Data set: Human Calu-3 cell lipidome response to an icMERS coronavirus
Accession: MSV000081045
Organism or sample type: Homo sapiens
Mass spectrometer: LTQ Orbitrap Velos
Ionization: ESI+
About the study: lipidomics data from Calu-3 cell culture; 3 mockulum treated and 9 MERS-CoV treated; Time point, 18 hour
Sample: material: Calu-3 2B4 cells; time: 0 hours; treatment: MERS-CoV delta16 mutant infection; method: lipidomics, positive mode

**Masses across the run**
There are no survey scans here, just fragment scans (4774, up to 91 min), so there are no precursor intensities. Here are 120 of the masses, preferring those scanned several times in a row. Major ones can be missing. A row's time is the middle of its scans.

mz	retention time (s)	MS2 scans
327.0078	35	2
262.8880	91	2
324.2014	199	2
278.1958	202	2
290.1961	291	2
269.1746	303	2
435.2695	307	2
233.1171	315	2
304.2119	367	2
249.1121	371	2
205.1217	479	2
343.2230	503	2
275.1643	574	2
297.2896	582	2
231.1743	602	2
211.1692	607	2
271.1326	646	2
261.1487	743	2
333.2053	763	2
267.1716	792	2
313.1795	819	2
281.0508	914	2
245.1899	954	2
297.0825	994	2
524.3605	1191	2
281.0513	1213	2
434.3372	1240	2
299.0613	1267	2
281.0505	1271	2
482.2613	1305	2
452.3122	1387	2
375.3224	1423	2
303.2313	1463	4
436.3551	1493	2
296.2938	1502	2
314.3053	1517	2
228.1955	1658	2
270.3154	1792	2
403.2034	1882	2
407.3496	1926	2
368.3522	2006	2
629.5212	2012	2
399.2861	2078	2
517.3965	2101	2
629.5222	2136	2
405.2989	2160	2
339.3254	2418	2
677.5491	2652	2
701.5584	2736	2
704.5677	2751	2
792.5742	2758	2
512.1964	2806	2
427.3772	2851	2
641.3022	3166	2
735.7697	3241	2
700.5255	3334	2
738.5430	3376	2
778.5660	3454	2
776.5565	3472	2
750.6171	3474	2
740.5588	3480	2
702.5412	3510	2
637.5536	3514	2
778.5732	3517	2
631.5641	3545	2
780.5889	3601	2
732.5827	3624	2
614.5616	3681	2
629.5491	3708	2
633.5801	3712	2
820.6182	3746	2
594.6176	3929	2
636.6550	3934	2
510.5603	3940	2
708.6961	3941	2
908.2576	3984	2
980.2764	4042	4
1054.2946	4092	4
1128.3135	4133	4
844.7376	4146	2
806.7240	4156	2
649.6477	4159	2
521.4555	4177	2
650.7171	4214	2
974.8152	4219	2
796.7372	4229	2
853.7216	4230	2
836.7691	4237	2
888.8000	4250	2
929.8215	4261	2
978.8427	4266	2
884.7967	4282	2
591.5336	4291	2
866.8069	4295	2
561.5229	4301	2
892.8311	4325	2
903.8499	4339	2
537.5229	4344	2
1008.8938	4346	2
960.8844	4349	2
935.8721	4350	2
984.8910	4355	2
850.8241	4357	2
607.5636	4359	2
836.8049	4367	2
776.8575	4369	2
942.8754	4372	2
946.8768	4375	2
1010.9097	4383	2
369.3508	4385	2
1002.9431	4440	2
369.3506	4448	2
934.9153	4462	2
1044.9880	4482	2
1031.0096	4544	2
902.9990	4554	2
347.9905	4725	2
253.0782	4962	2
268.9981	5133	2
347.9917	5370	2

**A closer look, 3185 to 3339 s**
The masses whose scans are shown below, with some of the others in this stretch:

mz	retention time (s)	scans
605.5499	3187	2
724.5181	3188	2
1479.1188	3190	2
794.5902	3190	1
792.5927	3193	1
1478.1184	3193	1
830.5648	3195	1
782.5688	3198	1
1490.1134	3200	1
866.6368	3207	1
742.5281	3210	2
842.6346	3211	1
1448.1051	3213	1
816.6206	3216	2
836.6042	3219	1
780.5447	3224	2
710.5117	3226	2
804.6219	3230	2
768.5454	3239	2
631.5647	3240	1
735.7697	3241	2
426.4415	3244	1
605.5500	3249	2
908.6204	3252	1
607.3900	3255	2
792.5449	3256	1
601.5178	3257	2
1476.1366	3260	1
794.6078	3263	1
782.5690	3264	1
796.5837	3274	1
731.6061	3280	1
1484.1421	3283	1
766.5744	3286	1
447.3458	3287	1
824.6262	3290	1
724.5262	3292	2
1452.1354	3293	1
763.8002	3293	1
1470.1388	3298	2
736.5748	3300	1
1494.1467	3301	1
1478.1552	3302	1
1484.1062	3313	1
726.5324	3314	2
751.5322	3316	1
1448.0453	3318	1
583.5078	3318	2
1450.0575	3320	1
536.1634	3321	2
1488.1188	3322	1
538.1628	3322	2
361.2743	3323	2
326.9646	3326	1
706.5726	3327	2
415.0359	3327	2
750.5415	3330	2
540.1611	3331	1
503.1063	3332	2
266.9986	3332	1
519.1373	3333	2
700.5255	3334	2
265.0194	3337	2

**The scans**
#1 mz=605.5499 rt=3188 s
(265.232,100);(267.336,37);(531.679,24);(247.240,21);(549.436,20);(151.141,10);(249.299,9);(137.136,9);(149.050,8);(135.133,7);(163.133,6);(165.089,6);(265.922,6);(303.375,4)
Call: Best ion formula, uncertain: C39H73O4+.

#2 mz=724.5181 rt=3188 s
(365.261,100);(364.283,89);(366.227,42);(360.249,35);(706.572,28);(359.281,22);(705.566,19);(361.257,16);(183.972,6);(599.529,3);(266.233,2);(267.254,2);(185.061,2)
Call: Best ion formula, uncertain: C41H73NO7P+. What was isolated is the M+2 isotope of that ion. Estimated probability 0.73.

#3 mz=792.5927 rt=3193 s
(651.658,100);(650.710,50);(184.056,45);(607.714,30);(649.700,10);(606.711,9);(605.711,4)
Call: Best ion formula, uncertain: C46H83NO7P+. A better scan would help confirm this. Some main peaks are unassigned, so the spectrum may be mixed.

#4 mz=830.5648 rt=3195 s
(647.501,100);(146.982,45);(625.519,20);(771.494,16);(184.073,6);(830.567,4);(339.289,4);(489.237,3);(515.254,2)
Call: Ion C46H82NNaO8P+, likely [M+Na]+ of C46H82NO8P; structure open. Estimated probability 0.78. Class: Glycerophospholipids.
Assigned peaks: 146.982 C2H5NaO4P+ | 771.494 C43H73NaO8P+ loss of C3H9N | 830.567 C46H82NNaO8P+ (precursor)

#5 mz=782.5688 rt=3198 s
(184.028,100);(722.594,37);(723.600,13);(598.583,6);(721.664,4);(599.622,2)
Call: Best ion formula, uncertain: C44H81NO8P+. Estimated probability 0.89. Class: Glycerophospholipids.
Assigned peaks: 184.028 C8H9O3P+•

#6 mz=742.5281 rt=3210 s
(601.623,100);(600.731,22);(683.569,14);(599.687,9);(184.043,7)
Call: Ion formula C41H75NO8P+; adduct and structure open. What was isolated is the M+2 isotope of that ion.

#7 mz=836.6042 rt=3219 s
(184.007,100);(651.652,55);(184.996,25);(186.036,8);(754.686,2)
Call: Best ion formula, uncertain: C48H85NO8P+. What was isolated is the M+2 isotope of that ion. Estimated probability 0.54.

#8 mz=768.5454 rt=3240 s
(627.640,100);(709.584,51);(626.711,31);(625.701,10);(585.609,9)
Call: Best ion formula, uncertain: C43H77NO8P+. What was isolated is the M+2 isotope of that ion.

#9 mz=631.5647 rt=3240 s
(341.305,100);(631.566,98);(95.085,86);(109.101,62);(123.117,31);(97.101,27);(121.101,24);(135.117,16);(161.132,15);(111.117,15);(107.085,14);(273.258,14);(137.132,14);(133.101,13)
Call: Ion C41H75O4+, likely [M+H-H2O]+ of C41H76O5; structure open. Estimated probability 0.91. Class: Glycerolipids.
Assigned peaks: 95.085 C7H11+ | 97.101 C7H13+ | 107.085 C8H11+ | 109.101 C8H13+ | 111.117 C8H15+ | 121.101 C9H13+ | 123.117 C9H15+ | 133.101 C10H13+ | 135.117 C10H15+ | 137.132 C10H17+ | 161.132 C12H17+ | 273.258 C20H33+ | 341.305 C21H41O3+ | 631.566 C41H75O4+ (precursor)

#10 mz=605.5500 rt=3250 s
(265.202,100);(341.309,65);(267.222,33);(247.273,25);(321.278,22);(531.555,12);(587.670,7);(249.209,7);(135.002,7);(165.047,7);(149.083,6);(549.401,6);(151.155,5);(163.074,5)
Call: Best ion formula, uncertain: C39H73O4+. Some main peaks are unassigned, so the spectrum may be mixed.

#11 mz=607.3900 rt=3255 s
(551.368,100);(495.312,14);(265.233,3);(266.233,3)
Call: Best ion formula, uncertain: C38H56O4P+. A better scan would help confirm this.

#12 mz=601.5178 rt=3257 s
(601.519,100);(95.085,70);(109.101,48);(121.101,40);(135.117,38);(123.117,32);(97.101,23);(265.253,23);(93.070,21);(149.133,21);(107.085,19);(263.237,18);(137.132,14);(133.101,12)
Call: Ion C39H69O4+, likely [M+H-H2O]+ of C39H70O5; structure open. Estimated probability 0.84.
Assigned peaks: 93.070 C7H9+ | 95.085 C7H11+ | 97.101 C7H13+ | 107.085 C8H11+ | 109.101 C8H13+ | 121.101 C9H13+ | 123.117 C9H15+ | 133.101 C10H13+ | 135.117 C10H15+ | 137.132 C10H17+ | 149.133 C11H17+ | 263.237 C18H31O+ | 265.253 C18H33O+ | 601.519 C39H69O4+ (precursor)

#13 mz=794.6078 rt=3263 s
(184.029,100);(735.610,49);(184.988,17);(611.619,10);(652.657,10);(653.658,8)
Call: Probably PC O-38:5, C46H84NO7P, as [M+H]+. A better scan would help confirm this. Estimated probability 0.74.
Assigned peaks: 184.029 C8H9O3P+• | 184.988 C6H4NO4P+•

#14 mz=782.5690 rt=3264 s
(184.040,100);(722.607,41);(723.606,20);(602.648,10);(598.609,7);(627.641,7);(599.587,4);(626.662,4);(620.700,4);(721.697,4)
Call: Best ion formula, uncertain: C44H81NO8P+.

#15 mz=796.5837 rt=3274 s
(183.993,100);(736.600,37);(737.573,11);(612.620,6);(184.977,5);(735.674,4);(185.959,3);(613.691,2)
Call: Tentatively the lipid PE 40:4 (C45H82NO8P, [M+H]+). A better scan would help confirm this. Estimated probability 0.60.
Assigned peaks: 183.993 C7H5O4P+• | 737.573 C43H80NO6P+•

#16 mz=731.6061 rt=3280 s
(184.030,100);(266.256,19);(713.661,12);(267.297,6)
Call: Ion formula C41H84N2O6P+; adduct and structure open. Estimated probability 0.94.

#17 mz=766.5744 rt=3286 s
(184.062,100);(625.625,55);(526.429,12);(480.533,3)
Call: Best ion formula, uncertain: C44H81NO7P+. A better scan would help confirm this.

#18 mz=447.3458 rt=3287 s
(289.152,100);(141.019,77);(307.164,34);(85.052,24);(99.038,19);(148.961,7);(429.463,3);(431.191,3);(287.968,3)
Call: Best ion formula, uncertain: C28H47O4+. A better scan would help confirm this. Some main peaks are unassigned, so the spectrum may be mixed.

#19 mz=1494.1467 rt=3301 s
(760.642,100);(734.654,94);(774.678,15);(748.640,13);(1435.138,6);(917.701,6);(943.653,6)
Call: Best ion formula, uncertain: C80H164N2NaO16P2+. Another ion of the same compound would help confirm this. Some main peaks are unassigned, so the spectrum may be mixed.

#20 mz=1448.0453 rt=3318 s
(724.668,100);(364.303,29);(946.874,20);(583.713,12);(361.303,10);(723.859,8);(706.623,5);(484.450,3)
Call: Best ion formula, uncertain: C82H149N2O14P2+. Another ion of the same compound would help confirm this. Some main peaks are unassigned, so the spectrum may be mixed.

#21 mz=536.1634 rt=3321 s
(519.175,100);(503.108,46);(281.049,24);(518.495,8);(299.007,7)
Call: Reads as siloxane background ion. A better scan would help confirm this. Estimated probability 0.93.

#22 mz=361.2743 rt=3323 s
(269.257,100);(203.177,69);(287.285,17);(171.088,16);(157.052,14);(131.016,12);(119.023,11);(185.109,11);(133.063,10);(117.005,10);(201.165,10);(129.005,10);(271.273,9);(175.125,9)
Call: Ion formula C23H37O3+; adduct and structure open. A better scan would help confirm this. Some main peaks are unassigned, so the spectrum may be mixed.

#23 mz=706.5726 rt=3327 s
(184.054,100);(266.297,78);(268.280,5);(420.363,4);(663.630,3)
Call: Best ion formula, uncertain: C39H81NO7P+.

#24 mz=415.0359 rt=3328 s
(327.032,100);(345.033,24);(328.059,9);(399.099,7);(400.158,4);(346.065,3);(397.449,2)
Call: Reads as inorganic or metal-containing ion. A better scan would help confirm this. Estimated probability 0.78.

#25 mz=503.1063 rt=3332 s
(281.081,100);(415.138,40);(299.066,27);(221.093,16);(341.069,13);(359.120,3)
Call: Reads as siloxane background ion. A better scan would help confirm this. Estimated probability 0.93.

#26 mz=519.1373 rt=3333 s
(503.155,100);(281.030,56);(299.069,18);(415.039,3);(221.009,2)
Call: Reads as siloxane background ion. A better scan would help confirm this. Estimated probability 0.93.

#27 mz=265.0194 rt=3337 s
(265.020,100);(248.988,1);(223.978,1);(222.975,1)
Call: Reads as inorganic or metal-containing ion. Estimated probability 0.80.

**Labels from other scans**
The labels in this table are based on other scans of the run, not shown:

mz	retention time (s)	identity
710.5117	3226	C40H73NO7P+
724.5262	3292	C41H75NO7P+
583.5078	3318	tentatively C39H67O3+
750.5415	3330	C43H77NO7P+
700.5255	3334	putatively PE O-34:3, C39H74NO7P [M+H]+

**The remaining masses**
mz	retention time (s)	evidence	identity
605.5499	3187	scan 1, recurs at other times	tentatively C39H73O4+ (perhaps background, or a peak's tail)
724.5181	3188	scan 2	perhaps an isotope peak of C41H73NO7P+
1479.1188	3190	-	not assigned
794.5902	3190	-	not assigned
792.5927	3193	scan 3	tentatively C46H83NO7P+ (the spectrum may be mixed)
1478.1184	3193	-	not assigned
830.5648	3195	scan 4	probably C46H82NO8P [M+Na]+
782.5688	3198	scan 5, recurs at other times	tentatively C44H81NO8P+ (perhaps background, or a peak's tail)
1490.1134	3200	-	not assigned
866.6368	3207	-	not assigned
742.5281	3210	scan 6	perhaps an isotope peak of C41H75NO8P+
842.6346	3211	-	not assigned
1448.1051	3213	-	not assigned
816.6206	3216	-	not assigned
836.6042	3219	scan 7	perhaps an isotope peak of C48H85NO8P+
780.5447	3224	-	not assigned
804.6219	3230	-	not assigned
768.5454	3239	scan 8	perhaps an isotope peak of C43H77NO8P+
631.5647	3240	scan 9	probably C41H76O5 [M+H-H2O]+
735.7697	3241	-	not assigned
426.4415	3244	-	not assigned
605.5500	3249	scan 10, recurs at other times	tentatively C39H73O4+ (the spectrum may be mixed) (perhaps background, or a peak's tail)
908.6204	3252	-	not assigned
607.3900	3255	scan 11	tentatively C38H56O4P+
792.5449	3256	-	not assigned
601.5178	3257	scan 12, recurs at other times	probably C39H70O5 [M+H-H2O]+ (perhaps background, or a peak's tail)
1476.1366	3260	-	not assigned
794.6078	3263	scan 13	likely PC O-38:5, C46H84NO7P [M+H]+
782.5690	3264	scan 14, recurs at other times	tentatively C44H81NO8P+ (perhaps background, or a peak's tail)
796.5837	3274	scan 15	tentatively PE 40:4, C45H82NO8P [M+H]+
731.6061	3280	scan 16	C41H84N2O6P+
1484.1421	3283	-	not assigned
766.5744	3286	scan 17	tentatively C44H81NO7P+
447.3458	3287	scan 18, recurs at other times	tentatively C28H47O4+ (the spectrum may be mixed) (perhaps background, or a peak's tail)
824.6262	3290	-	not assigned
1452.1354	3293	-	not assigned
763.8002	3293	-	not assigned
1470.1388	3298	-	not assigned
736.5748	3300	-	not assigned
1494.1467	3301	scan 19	tentatively C80H164N2NaO16P2+ (the spectrum may be mixed)
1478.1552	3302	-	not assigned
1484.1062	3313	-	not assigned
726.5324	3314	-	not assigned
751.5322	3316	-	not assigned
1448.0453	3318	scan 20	tentatively C82H149N2O14P2+ (the spectrum may be mixed)
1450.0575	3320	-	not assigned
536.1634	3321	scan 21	probably a siloxane background ion
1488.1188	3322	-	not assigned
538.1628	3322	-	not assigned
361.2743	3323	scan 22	probably C23H37O3+ (the spectrum may be mixed)
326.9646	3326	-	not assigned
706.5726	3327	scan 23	tentatively C39H81NO7P+
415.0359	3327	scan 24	probably an inorganic or metal-containing ion
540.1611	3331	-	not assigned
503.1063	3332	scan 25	probably a siloxane background ion
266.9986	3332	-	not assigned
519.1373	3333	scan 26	probably a siloxane background ion
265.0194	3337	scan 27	probably an inorganic or metal-containing ion